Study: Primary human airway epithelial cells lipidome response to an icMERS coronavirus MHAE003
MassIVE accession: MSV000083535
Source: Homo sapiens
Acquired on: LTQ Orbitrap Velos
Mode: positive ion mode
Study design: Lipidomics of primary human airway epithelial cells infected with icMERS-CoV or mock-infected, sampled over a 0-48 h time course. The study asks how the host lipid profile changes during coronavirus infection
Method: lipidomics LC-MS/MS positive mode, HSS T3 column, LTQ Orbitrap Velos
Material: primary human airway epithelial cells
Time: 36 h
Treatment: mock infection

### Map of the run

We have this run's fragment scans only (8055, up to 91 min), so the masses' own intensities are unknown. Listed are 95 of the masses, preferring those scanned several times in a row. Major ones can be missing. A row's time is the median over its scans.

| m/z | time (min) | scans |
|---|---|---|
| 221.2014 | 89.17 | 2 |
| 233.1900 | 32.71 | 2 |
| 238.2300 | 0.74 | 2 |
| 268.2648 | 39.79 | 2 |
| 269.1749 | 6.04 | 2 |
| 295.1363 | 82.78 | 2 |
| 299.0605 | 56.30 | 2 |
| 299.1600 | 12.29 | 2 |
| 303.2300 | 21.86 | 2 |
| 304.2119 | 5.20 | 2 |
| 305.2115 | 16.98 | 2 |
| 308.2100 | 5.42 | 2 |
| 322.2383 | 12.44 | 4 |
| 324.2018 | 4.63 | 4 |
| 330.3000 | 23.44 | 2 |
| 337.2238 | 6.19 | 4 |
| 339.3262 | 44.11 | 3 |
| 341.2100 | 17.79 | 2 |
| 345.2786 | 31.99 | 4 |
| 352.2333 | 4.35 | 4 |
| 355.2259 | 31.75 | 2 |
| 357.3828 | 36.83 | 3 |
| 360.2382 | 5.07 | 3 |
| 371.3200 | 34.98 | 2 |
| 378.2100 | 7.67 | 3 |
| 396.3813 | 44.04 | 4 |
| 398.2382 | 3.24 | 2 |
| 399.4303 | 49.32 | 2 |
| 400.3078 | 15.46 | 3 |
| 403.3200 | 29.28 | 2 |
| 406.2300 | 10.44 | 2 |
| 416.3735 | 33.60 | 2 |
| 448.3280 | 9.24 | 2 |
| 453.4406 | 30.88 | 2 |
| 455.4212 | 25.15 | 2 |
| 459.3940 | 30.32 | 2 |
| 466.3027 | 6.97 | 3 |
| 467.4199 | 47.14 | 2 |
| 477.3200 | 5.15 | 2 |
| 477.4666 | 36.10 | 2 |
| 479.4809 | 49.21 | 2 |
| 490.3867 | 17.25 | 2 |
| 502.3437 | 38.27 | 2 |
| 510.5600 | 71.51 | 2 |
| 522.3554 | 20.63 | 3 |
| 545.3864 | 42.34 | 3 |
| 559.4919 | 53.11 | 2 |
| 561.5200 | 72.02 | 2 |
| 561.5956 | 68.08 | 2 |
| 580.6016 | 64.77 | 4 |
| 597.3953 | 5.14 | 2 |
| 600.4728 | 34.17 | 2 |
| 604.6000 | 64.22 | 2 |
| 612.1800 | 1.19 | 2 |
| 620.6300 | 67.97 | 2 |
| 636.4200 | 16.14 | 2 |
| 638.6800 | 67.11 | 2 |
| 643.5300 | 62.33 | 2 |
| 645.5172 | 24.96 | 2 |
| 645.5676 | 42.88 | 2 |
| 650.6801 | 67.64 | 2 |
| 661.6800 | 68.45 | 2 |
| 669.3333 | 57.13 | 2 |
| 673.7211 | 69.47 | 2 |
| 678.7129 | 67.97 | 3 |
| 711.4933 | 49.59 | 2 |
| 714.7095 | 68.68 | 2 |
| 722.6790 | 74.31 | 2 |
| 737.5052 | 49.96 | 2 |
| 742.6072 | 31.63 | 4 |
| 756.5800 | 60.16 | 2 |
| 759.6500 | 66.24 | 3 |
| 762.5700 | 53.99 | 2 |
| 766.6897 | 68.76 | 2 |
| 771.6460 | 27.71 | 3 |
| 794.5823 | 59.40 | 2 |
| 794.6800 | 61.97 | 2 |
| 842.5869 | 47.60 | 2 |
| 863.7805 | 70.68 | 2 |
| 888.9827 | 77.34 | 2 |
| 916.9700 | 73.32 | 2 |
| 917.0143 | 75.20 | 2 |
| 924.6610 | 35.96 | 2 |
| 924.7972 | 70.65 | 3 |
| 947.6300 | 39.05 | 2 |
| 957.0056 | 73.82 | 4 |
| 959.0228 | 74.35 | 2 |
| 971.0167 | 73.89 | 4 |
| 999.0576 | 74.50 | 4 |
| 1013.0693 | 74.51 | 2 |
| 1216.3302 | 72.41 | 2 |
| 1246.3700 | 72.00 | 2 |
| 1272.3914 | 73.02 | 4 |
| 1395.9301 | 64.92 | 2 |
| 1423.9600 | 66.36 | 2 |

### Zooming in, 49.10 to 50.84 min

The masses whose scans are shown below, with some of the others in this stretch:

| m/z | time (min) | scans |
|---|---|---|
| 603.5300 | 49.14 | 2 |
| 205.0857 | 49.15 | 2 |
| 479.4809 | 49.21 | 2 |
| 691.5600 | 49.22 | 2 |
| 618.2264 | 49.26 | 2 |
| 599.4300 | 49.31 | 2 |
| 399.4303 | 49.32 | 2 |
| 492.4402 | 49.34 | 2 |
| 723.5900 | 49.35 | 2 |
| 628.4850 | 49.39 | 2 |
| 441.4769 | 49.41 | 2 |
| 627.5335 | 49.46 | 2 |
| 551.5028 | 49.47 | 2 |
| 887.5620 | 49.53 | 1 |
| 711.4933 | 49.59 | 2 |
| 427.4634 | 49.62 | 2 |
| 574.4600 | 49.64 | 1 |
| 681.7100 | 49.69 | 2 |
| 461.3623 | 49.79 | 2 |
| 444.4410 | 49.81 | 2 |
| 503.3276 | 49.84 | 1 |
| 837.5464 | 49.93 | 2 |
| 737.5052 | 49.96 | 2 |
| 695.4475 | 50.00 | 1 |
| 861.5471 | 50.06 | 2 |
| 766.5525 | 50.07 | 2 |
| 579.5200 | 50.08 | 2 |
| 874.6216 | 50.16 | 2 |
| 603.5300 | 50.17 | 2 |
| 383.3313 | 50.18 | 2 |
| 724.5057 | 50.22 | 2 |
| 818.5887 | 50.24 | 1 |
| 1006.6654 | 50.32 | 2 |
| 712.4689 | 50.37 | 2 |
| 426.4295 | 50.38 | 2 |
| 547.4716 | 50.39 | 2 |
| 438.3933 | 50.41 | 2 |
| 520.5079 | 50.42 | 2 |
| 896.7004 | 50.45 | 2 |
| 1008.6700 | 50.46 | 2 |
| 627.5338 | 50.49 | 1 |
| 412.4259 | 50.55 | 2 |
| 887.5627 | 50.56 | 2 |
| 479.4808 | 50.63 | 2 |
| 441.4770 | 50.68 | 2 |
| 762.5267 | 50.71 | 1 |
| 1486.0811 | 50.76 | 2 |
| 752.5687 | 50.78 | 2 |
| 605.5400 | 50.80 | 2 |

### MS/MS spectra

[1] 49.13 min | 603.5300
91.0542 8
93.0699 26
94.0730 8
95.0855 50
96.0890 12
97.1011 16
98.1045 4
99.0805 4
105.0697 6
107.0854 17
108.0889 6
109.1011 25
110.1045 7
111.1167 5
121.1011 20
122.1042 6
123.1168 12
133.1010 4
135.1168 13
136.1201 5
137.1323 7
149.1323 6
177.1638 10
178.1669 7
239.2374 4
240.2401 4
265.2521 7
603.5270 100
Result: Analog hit: DG 34:1 | [M+H-H2O]+ | delta +26.0157 | +C2H2. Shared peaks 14, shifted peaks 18. That gives C39H71O4+. The formula is firmer than the structure.
Assigned peaks: m/z 93.0699 C7H9+; m/z 95.0855 C7H11+; m/z 97.1011 C7H13+; m/z 99.0805 C6H11O+; m/z 105.0697 C8H9+; m/z 107.0854 C8H11+; m/z 109.1011 C8H13+; m/z 111.1167 C8H15+; m/z 121.1011 C9H13+; m/z 123.1168 C9H15+; m/z 133.1010 C10H13+; m/z 135.1168 C10H15+; m/z 137.1323 C10H17+; m/z 149.1323 C11H17+; m/z 177.1638 C13H21+; m/z 239.2374 C16H31O+; m/z 265.2521 C18H33O+

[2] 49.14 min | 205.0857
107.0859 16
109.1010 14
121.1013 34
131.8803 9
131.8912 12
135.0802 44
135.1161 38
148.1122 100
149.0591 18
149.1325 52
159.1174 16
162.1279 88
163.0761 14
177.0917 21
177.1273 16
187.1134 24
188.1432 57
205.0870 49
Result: Tentative composition C12H13O3+. This spectrum alone may not be enough to confirm it.

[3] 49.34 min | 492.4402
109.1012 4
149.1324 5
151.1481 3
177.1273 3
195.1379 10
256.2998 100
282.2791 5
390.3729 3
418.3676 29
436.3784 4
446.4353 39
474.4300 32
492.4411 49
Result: The ion is C31H58NO3+. Estimated probability 0.90.
Ranked candidates for C31H57NO3 [M+H]+: CC(C)(C)NCCCC(C)(O)C1CCC2(C)C1C(O)CC1C3(C)CCC(O)C(C)(C)C3CCC12C: 11%; none of these: 89%
Assigned peaks: m/z 109.1012 C8H13+; m/z 149.1324 C11H17+; m/z 195.1379 C12H19O2+; m/z 256.2998 C17H38N+; m/z 282.2791 C18H36NO+; m/z 418.3676 C27H48NO2+; m/z 446.4353 C30H56NO+; m/z 474.4300 C31H56NO2+; m/z 492.4411 precursor

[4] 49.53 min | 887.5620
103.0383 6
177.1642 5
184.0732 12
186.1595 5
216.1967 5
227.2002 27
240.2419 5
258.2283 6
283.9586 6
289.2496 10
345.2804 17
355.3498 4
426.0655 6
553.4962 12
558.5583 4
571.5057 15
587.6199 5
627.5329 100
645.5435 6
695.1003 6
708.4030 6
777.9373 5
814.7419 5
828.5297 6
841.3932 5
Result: C47H84O13P+; most likely C47H83O13P as [M+H]+. No structure assigned. Estimated probability 0.92. Class: Glycerophospholipids.
Assigned peaks: m/z 103.0383 C4H7O3+; m/z 177.1642 C13H21+; m/z 227.2002 C14H27O2+; m/z 345.2804 C23H37O2+; m/z 553.4962 C38H65O2+; m/z 571.5057 C38H67O3+; m/z 627.5329 C41H71O4+; m/z 645.5435 C41H73O5+

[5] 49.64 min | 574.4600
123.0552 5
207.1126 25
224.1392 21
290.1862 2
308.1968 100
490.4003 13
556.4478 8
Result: Ranked ion formulas (unconfirmed): C34H60N3O4+, score 0.14. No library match.

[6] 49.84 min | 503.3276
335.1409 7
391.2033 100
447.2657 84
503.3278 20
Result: C30H48O4P+; most likely C30H47O4P as [M+H]+. No structure assigned. Estimated probability 0.97.
Assigned peaks: m/z 335.1409 C18H24O4P+; m/z 391.2033 C22H32O4P+; m/z 447.2657 C26H40O4P+; m/z 503.3278 precursor

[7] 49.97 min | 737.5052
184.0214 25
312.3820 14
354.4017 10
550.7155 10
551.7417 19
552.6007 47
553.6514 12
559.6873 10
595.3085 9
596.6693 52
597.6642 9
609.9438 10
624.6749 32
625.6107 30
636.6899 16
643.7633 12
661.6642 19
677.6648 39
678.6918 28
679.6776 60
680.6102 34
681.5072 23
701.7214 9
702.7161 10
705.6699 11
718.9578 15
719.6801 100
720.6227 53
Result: Tentative composition C37H74N2O10P+. This scan alone may not settle the call. Some main peaks are unassigned, so the spectrum may be mixed.

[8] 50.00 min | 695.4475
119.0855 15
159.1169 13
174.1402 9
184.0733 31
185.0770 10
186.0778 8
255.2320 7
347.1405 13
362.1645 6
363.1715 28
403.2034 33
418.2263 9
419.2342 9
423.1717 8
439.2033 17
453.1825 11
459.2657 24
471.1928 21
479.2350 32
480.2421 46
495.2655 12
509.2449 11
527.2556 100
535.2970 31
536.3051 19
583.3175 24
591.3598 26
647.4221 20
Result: Small ions: 159.1169 C12H15+, 119.0855 C9H11+. Formula: undetermined. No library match.

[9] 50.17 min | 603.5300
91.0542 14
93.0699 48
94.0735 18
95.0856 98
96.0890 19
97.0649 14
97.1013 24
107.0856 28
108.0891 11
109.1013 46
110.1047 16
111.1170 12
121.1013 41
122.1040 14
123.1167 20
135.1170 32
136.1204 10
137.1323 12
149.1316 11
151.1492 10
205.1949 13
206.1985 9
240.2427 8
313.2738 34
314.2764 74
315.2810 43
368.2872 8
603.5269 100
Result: Small ions: 151.1492 C11H19+, 137.1323 C10H17+, 135.1170 C10H15+, 123.1167 C9H15+, 121.1013 C9H13+, 111.1170 C8H15+, 109.1013 C8H13+, 107.0856 C8H11+, 97.1013 C7H13+, 95.0856 C7H11+, 93.0699 C7H9+, 91.0542 C7H7+. Formula: undetermined. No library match.

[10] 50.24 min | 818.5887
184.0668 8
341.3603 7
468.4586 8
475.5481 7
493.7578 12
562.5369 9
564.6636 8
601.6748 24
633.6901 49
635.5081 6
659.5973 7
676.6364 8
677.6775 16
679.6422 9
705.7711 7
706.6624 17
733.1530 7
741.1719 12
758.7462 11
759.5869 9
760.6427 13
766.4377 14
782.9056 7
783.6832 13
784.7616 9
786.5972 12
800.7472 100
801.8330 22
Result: Tentative composition C44H85NO10P+. Some main peaks are unassigned, so the spectrum may be mixed.

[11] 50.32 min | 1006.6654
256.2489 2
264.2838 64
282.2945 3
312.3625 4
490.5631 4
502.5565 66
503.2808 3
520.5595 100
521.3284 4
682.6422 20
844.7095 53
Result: The ion is C52H96NO17+. This scan alone may not settle the call. Some main peaks are unassigned, so the spectrum may be mixed.

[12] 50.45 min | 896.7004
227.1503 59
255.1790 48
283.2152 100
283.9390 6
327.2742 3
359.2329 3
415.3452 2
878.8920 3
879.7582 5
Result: Tentative composition C48H98NO13+. This scan alone may not settle the call. Estimated probability 0.78.

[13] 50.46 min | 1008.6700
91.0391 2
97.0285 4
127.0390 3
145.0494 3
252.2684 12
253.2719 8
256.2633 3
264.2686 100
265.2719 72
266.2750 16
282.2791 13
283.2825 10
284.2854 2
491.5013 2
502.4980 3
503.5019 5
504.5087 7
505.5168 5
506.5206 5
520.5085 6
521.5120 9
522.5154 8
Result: Tentative composition C52H96NO17+. What was isolated is the M+2 isotope of that ion. Estimated probability 0.72.

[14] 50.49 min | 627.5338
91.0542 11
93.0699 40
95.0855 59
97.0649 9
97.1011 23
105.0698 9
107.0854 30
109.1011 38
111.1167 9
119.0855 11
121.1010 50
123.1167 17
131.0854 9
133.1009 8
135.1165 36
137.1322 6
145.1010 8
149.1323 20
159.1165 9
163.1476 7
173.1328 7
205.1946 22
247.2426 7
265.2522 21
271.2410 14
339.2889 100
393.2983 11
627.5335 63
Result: C41H71O4+; most likely C41H72O5 as [M+H-H2O]+. No structure assigned. Estimated probability 0.96. Class: Glycerolipids.
Assigned peaks: m/z 91.0542 C7H7+; m/z 93.0699 C7H9+; m/z 95.0855 C7H11+; m/z 97.0649 C6H9O+; m/z 97.1011 C7H13+; m/z 105.0698 C8H9+; m/z 107.0854 C8H11+; m/z 109.1011 C8H13+; m/z 111.1167 C8H15+; m/z 119.0855 C9H11+; m/z 121.1010 C9H13+; m/z 123.1167 C9H15+; m/z 131.0854 C10H11+; m/z 133.1009 C10H13+; m/z 135.1165 C10H15+; m/z 137.1322 C10H17+; m/z 145.1010 C11H13+; m/z 149.1323 C11H17+; m/z 159.1165 C12H15+; m/z 163.1476 C12H19+; m/z 173.1328 C13H17+; m/z 205.1946 C15H25+; m/z 247.2426 C18H31+; m/z 265.2522 C18H33O+; m/z 271.2410 C20H31+; m/z 339.2889 C21H39O3+; m/z 393.2983 C24H41O4+; m/z 627.5335 precursor

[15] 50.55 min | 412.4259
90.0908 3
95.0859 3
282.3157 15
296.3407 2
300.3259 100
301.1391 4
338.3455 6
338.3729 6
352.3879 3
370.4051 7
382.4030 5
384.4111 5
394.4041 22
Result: Ranked ion formulas (unconfirmed): C25H54N3O+, score 0.10. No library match.

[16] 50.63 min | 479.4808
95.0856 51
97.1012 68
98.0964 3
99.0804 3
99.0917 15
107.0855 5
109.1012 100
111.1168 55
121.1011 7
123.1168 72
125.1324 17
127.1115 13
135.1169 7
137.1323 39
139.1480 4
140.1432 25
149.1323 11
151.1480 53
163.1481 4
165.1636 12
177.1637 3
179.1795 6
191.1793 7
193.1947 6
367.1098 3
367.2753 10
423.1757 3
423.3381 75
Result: Small ions: 165.1636 C12H21+, 151.1480 C11H19+, 149.1323 C11H17+, 140.1432 C9H18N+, 137.1323 C10H17+, 135.1169 C10H15+, 125.1324 C9H17+, 123.1168 C9H15+, 121.1011 C9H13+, 111.1168 C8H15+, 109.1012 C8H13+, 107.0855 C8H11+, 99.0917 C5H11N2+, 97.1012 C7H13+, 95.0856 C7H11+. Formula: undetermined. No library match.

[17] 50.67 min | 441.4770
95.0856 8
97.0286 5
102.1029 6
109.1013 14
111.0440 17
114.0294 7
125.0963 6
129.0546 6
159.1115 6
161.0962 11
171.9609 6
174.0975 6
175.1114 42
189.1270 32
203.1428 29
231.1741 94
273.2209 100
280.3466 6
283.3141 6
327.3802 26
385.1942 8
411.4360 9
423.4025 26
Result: Small ions: 109.1013 C8H13+, 102.1029 C4H12N3+, 95.0856 C7H11+. Formula: undetermined. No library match.

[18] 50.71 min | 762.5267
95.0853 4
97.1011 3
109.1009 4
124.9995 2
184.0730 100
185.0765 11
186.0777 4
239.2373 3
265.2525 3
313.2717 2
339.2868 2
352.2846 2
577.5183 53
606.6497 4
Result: Lipid: PS 34:1 (C40H76NO10P, [M+H]+).
Assigned peaks: m/z 95.0853 C7H11+; m/z 577.5183 C37H69O4+

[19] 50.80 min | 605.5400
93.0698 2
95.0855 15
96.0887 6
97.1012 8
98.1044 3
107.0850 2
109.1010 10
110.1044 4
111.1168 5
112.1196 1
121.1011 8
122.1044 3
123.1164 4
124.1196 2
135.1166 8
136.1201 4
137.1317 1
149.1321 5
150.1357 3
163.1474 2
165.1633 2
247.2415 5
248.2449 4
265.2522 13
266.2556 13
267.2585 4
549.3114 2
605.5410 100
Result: Small ions: 165.1633 C12H21+, 149.1321 C11H17+, 135.1166 C10H15+, 123.1164 C9H15+, 121.1011 C9H13+, 111.1168 C8H15+, 109.1010 C8H13+, 107.0850 C8H11+, 97.1012 C7H13+, 95.0855 C7H11+, 93.0698 C7H9+. Formula: undetermined. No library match.

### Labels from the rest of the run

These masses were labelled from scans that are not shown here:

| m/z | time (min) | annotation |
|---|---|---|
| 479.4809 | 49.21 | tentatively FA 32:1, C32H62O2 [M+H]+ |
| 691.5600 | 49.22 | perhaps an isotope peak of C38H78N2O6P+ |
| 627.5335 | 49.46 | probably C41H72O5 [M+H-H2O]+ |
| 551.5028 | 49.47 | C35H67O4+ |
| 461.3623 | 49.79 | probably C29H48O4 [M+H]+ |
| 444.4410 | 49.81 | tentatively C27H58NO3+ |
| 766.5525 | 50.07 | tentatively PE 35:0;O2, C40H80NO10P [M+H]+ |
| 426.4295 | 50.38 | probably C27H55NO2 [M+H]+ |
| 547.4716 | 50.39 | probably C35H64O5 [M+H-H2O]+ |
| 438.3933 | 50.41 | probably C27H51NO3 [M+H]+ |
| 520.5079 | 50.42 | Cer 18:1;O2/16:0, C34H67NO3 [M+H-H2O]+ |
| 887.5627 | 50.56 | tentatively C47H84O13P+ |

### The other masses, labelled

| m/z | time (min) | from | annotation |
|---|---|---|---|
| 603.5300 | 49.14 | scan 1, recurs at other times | C39H71O4+ (perhaps background, or a peak's tail) |
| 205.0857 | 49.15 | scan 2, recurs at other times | tentatively C12H13O3+ (perhaps background, or a peak's tail) |
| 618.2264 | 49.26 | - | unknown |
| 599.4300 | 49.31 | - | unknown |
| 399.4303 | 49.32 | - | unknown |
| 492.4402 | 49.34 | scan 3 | C31H58NO3+ |
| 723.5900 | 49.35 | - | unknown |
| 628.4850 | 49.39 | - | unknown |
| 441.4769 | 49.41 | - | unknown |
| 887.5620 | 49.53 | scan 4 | probably C47H83O13P [M+H]+ |
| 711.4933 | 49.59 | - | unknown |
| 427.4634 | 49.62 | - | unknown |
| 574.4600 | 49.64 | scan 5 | unknown |
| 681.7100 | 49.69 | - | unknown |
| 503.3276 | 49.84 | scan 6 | probably C30H47O4P [M+H]+ |
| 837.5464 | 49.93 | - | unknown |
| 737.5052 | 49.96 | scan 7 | tentatively C37H74N2O10P+ (the spectrum may be mixed) |
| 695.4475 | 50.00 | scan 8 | unknown |
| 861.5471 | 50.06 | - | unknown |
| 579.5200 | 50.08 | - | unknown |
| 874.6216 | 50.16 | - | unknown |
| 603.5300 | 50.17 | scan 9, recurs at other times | unknown (perhaps background, or a peak's tail) |
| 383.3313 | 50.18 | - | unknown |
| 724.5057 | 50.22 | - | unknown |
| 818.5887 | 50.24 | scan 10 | tentatively C44H85NO10P+ (the spectrum may be mixed) |
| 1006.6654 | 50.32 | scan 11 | probably C52H96NO17+ (the spectrum may be mixed) |
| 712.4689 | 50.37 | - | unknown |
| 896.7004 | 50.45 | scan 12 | tentatively C48H98NO13+ |
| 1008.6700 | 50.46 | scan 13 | perhaps an isotope peak of C52H96NO17+ |
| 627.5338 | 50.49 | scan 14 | probably C41H72O5 [M+H-H2O]+ |
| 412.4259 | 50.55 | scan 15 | unknown |
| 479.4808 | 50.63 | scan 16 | unknown |
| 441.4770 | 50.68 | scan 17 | unknown |
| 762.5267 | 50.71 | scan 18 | PS 34:1, C40H76NO10P [M+H]+ |
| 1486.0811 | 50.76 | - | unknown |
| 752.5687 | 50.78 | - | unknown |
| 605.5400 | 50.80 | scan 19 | unknown |